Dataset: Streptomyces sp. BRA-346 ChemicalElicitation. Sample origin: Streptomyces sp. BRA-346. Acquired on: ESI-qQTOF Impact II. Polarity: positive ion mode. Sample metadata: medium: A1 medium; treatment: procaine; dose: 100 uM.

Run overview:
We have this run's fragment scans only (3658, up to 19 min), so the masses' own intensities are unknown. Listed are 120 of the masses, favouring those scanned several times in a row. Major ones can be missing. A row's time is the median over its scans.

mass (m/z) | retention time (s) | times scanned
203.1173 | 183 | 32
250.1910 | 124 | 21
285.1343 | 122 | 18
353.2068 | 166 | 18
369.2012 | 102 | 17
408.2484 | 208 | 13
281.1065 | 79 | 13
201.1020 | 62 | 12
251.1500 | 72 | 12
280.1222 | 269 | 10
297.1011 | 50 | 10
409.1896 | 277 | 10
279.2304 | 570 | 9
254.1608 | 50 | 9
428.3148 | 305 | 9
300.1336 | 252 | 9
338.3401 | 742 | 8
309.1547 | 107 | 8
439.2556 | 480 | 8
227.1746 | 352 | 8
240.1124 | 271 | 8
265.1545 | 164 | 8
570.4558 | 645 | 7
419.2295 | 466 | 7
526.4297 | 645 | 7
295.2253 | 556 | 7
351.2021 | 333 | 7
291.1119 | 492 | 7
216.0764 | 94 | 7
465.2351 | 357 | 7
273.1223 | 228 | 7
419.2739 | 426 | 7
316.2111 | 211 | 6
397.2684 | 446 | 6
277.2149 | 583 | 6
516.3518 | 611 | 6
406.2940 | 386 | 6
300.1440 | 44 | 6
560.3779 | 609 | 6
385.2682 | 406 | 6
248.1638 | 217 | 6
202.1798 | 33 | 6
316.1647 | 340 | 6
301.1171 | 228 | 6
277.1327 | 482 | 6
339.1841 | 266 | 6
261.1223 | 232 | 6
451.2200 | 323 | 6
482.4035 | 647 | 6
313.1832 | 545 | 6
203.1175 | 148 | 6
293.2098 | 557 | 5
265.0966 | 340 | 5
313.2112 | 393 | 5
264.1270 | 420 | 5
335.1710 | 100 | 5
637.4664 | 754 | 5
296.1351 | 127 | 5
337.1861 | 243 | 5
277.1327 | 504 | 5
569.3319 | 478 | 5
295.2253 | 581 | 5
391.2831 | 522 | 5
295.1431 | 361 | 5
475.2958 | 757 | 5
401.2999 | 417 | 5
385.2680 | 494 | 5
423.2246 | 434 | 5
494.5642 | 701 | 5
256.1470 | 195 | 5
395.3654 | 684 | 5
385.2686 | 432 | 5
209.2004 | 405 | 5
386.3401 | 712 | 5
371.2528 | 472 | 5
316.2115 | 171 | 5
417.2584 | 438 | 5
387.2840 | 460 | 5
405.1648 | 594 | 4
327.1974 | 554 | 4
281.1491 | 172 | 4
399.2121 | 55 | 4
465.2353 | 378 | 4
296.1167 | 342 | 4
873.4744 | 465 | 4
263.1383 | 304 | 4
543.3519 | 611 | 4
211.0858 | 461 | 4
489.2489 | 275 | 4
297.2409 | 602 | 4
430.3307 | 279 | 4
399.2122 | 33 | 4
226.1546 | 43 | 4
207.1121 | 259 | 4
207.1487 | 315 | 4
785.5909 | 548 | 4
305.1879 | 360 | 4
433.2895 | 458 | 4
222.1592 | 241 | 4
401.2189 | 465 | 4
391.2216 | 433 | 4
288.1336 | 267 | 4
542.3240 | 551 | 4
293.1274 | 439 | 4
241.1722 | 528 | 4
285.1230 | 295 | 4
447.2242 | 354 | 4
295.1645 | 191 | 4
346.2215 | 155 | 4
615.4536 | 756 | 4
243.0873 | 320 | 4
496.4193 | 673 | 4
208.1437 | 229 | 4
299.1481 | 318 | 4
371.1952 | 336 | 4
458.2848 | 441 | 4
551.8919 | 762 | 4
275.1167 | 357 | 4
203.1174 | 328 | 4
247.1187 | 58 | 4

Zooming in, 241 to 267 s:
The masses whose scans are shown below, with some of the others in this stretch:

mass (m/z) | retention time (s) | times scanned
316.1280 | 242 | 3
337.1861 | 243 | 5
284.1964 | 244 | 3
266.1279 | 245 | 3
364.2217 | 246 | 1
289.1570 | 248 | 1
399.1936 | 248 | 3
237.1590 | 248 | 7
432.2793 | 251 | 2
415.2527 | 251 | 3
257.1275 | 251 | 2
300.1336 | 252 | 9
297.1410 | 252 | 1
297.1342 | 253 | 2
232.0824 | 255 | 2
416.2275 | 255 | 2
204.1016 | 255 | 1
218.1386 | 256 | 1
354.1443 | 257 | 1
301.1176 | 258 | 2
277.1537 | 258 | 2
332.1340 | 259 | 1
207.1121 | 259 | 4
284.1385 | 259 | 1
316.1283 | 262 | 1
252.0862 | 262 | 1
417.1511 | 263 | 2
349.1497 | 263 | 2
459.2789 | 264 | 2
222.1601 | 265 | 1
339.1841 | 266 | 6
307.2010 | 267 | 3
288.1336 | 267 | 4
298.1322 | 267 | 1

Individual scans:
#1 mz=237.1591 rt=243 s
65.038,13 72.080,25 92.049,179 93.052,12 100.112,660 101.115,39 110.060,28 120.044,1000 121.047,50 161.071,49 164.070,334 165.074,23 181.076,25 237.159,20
Neutral formula C13H20N2O2 ([M+H]+); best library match Procaine, SMILES CCN(CC)CCOC(=O)c1ccc(N)cc1.
Peak assignments: 72.080 C4H10N+; 92.049 C6H6N+; 100.112 C6H14N+; 120.044 C7H6NO+; 164.070 C9H10NO2+; 237.159 precursor

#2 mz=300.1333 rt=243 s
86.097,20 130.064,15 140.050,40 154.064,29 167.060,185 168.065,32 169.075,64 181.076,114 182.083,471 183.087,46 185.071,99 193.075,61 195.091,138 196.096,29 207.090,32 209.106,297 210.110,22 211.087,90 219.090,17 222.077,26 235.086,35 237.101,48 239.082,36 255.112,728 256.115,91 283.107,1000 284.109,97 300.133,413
Ion C16H18N3O3+, likely [M+H]+ of C16H17N3O3; structure open. Confidence 0.75.
Peak assignments: 167.060 C11H7N2+; 169.075 C11H9N2+; 181.076 C12H9N2+; 182.083 C12H10N2+•; 185.071 C11H9N2O+; 193.075 C13H9N2+; 195.091 C13H11N2+; 209.106 C14H13N2+; 211.087 C13H11N2O+; 237.101 C15H13N2O+; 255.112 C15H15N2O2+; 283.107 C16H15N2O3+; 300.133 precursor

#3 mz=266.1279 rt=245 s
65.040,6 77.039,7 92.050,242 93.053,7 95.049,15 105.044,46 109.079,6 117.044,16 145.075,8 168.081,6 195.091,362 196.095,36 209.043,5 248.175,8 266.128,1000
Best ion formula, uncertain: C16H16N3O+. Confidence 0.73.
Peak assignments: 92.050 C6H6N+; 95.049 C6H7O+; 105.044 C6H5N2+; 117.044 C7H5N2+; 195.091 C13H11N2+; 266.128 precursor

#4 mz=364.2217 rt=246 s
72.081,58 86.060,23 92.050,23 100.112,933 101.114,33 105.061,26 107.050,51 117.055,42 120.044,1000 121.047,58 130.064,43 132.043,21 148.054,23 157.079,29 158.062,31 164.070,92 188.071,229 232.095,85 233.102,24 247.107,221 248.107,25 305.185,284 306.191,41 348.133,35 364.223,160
Ion C19H30N3O4+, likely [M+H]+ of C19H29N3O4; structure open. Confidence 0.95. Likely class: Benzene and substituted derivatives.
Peak assignments: 72.081 C4H10N+; 100.112 C6H14N+; 117.055 C5H9O3+; 120.044 C7H6NO+; 130.064 C9H8N+; 164.070 C9H10NO2+; 188.071 C11H10NO2+; 232.095 C13H14NO3+; 247.107 C13H15N2O3+; 305.185 C17H25N2O3+; 364.223 precursor

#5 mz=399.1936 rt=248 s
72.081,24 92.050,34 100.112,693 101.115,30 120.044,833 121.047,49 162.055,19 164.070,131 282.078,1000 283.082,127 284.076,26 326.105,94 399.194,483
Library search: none. Candidate ion formulas, none certain: C19H31N2O5S+ 0.24; C22H28ClN4O+ 0.09. Fragments with one fitting formula: 100.112 C6H14N+.

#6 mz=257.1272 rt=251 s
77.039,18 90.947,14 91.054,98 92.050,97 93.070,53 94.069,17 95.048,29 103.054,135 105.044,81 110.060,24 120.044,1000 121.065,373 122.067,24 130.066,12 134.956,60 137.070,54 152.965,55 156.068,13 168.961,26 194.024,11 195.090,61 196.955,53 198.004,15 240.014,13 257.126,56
The ion is C15H17N2O2+. Confidence 0.99.
Peak assignments: 91.054 C7H7+; 92.050 C6H6N+; 93.070 C7H9+; 103.054 C8H7+; 105.044 C6H5N2+; 120.044 C7H6NO+; 121.065 C8H9O+; 137.070 C7H9N2O+; 195.090 C13H11N2+; 257.126 precursor

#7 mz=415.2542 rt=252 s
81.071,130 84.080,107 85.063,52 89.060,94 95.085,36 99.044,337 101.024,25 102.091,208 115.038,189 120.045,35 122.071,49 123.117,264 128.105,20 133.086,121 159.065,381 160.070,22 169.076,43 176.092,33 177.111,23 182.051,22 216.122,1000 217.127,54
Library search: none. Candidate ion formulas, none certain: C19H35N4O6+ 0.10. Fragments with one fitting formula: 123.117 C9H15+, 115.038 C5H7O3+, 89.060 C4H9O2+, 84.080 C5H10N+, 81.071 C6H9+.

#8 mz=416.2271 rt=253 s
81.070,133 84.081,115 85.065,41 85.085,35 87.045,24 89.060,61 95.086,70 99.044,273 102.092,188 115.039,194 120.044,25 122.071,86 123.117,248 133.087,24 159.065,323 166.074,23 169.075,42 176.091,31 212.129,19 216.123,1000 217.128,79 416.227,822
Ion C20H34NO8+, likely [M+H]+ of C20H33NO8; structure open. Confidence 0.91.
Peak assignments: 81.070 C6H9+; 84.081 C5H10N+; 85.065 C5H9O+; 89.060 C4H9O2+; 95.086 C7H11+; 99.044 C5H7O2+; 102.092 C5H12NO+; 115.039 C5H7O3+; 123.117 C9H15+; 159.065 C7H11O4+; 216.123 C10H18NO4+; 416.227 precursor

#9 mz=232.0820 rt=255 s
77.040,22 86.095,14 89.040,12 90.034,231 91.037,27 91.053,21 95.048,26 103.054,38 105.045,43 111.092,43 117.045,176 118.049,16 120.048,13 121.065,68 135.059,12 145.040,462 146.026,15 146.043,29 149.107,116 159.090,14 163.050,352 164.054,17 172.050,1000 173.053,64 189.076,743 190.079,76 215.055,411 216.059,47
Ion C10H10N5O2+, likely [M+H]+ of C10H9N5O2; structure open. Confidence 0.97.
Peak assignments: 90.034 C6H4N+; 105.045 C6H5N2+; 117.045 C7H5N2+; 145.040 C8H5N2O+; 163.050 C8H7N2O2+; 172.050 C9H6N3O+; 189.076 C9H9N4O+; 215.055 C10H7N4O2+

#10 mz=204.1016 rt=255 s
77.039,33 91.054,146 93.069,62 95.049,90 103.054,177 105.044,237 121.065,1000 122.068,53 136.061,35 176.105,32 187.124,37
Best ion formula, uncertain: C12H14NO2+. Confidence 0.86.
Peak assignments: 91.054 C7H7+; 93.069 C7H9+; 95.049 C6H7O+; 103.054 C8H7+; 121.065 C8H9O+

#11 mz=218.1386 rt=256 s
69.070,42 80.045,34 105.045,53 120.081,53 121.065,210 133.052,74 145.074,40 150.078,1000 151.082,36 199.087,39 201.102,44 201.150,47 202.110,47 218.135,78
[M+H]+ of C11H15N5; best candidate, uncertain: N6-Cyclopentyl-9-methyladenine, Cn1cnc2c(NC3CCCC3)ncnc21. Confidence 0.67.
Structure candidates for C11H15N5 [M+H]+, most likely first: N6-Cyclopentyl-9-methyladenine, Cn1cnc2c(NC3CCCC3)ncnc21: 0.67; something else: 0.33
Peak assignments: 69.070 C5H9+; 105.045 C6H5N2+; 120.081 C8H10N+; 133.052 C6H5N4+; 150.078 C6H8N5+

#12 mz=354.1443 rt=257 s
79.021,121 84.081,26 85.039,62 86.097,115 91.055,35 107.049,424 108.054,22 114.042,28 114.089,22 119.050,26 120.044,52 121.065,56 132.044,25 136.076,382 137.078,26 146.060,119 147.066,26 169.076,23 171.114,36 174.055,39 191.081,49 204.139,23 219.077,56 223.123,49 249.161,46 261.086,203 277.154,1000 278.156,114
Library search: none. No formula scored well. Fragments with one fitting formula: 136.076 C8H10NO+, 121.065 C8H9O+, 86.097 C5H12N+, 85.039 C3H5N2O+. Possible markers: 136.076 (tyrosine immonium).

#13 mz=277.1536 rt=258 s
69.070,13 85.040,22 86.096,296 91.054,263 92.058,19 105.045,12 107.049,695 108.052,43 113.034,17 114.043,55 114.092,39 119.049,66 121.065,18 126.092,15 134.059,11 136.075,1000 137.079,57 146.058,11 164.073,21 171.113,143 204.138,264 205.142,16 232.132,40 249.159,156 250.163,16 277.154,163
Putatively Cyclo(Tyr-Leu) (C15H20N2O3, [M+H]+): CC(C)CC1NC(=O)C(Cc2ccc(O)cc2)NC1=O Isomers are not excluded.
Peak assignments: 69.070 C5H9+; 86.096 C5H12N+; 91.054 C7H7+; 107.049 C7H7O+; 113.034 C4H5N2O2+; 114.092 C6H12NO+; 119.049 C8H7O+; 121.065 C8H9O+; 136.075 C8H10NO+; 171.113 C8H15N2O2+; 204.138 C13H18NO+; 232.132 C14H18NO2+; 249.159 C14H21N2O2+; 277.154 precursor

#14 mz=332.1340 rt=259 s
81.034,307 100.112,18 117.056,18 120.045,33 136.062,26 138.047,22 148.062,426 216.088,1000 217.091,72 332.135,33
[M+H]+ of C15H17N5O4, probably N6-MFF-dA, OCC1OC(n2cnc3c(NCc4ccco4)ncnc32)CC1O. Confidence 0.78.
Structure candidates for C15H17N5O4 [M+H]+, most likely first: N6-MFF-dA, OCC1OC(n2cnc3c(NCc4ccco4)ncnc32)CC1O: 0.78; something else: 0.22
Peak assignments: 81.034 C5H5O+; 148.062 C6H6N5+; 216.088 C10H10N5O+; 332.135 precursor

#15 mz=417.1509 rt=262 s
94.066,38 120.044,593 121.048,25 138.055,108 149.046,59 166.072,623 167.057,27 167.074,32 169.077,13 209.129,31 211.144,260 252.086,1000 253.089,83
Best ion formula, uncertain: C18H21N6O6+. Confidence 0.73.
Peak assignments: 120.044 C7H6NO+; 138.055 C7H8NO2+; 149.046 C6H5N4O+; 166.072 C6H8N5O+

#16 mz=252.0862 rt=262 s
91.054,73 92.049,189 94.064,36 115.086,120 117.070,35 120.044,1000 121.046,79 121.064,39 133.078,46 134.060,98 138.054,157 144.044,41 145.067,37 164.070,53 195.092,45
Best ion formula, uncertain: C12H14NO5+. Confidence 0.55.
Peak assignments: 91.054 C7H7+; 92.049 C6H6N+; 120.044 C7H6NO+; 134.060 C8H8NO+; 138.054 C7H8NO2+; 144.044 C9H6NO+; 164.070 C9H10NO2+

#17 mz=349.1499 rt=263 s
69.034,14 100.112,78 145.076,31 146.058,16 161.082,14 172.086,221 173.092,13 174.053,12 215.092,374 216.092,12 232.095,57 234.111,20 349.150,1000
Best ion formula, uncertain: C16H21N4O5+. Confidence 0.65.
Peak assignments: 100.112 C6H14N+; 145.076 C9H9N2+; 172.086 C10H10N3+; 215.092 C11H11N4O+; 234.111 C13H16NO3+; 349.150 precursor

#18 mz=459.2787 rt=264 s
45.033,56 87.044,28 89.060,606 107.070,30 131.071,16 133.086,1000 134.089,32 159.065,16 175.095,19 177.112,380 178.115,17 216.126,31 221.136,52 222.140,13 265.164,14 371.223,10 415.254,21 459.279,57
Tentative: decaethylene glycol (C20H42O11, [M+H]+), O(CCOCCOCCO)CCOCCOCCOCCOCCOCCOCCO, or a close isomer.
Peak assignments: 87.044 C4H7O2+; 89.060 C4H9O2+; 107.070 C4H11O3+; 133.086 C6H13O3+; 175.095 C8H15O4+; 177.112 C8H17O4+; 221.136 C10H21O5+; 265.164 C12H25O6+; 415.254 C18H39O10+; 459.279 precursor

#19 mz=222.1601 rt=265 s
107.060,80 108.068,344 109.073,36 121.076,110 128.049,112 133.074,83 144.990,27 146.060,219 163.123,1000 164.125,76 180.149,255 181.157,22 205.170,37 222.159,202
Best ion formula, uncertain: C12H20N3O+. The call may need more than this one scan. Confidence 0.64.
Peak assignments: 107.060 C6H7N2+; 108.068 C6H8N2+•; 121.076 C7H9N2+; 133.074 C8H9N2+; 163.123 C10H15N2+; 180.149 C10H18N3+; 222.159 precursor

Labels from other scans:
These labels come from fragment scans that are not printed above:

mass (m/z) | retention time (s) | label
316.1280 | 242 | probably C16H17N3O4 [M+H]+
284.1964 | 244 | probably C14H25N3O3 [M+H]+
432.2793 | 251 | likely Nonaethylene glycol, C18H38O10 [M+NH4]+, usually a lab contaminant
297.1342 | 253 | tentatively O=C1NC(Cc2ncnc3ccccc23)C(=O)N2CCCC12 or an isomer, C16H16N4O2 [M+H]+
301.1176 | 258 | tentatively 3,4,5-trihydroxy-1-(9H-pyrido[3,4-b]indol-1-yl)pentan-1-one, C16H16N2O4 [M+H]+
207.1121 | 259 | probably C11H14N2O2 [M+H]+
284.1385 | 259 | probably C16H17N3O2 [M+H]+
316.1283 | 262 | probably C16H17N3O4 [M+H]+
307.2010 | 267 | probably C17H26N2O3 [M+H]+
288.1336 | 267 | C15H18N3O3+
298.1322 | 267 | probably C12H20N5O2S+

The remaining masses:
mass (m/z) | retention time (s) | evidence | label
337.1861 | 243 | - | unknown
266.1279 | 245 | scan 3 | tentatively C16H16N3O+
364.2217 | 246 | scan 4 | probably C19H29N3O4 [M+H]+
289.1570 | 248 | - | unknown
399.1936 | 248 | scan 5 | unknown
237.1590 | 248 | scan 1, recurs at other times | putatively Procaine, C13H20N2O2 [M+H]+ (perhaps background, or a peak's tail)
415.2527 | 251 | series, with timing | probably [M+H]+ of the molecule that gives 432.2793 (likely Nonaethylene glycol), usually a lab contaminant
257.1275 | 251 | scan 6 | C15H17N2O2+
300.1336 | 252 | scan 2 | probably C16H17N3O3 [M+H]+
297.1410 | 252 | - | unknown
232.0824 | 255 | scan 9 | probably C10H9N5O2 [M+H]+
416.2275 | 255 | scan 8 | probably C20H33NO8 [M+H]+
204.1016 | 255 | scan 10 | tentatively C12H14NO2+
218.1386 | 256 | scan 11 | tentatively N6-Cyclopentyl-9-methyladenine, C11H15N5 [M+H]+
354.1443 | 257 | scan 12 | unknown
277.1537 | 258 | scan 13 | putatively Cyclo(Tyr-Leu) or an isomer, C15H20N2O3 [M+H]+
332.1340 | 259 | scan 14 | likely N6-MFF-dA, C15H17N5O4 [M+H]+
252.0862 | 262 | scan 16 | tentatively C12H14NO5+
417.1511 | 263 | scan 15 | tentatively C18H21N6O6+
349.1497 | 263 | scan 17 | tentatively C16H21N4O5+
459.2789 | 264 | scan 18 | tentatively decaethylene glycol or an isomer, C20H42O11 [M+H]+, usually a lab contaminant
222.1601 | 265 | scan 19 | tentatively C12H20N3O+
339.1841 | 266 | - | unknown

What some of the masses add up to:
- At 251 s, 2 masses probably come from one molecule, likely Nonaethylene glycol (C18H38O10), usually a lab contaminant: 432.2793 [M+NH4]+ and 415.2527 [M+H]+.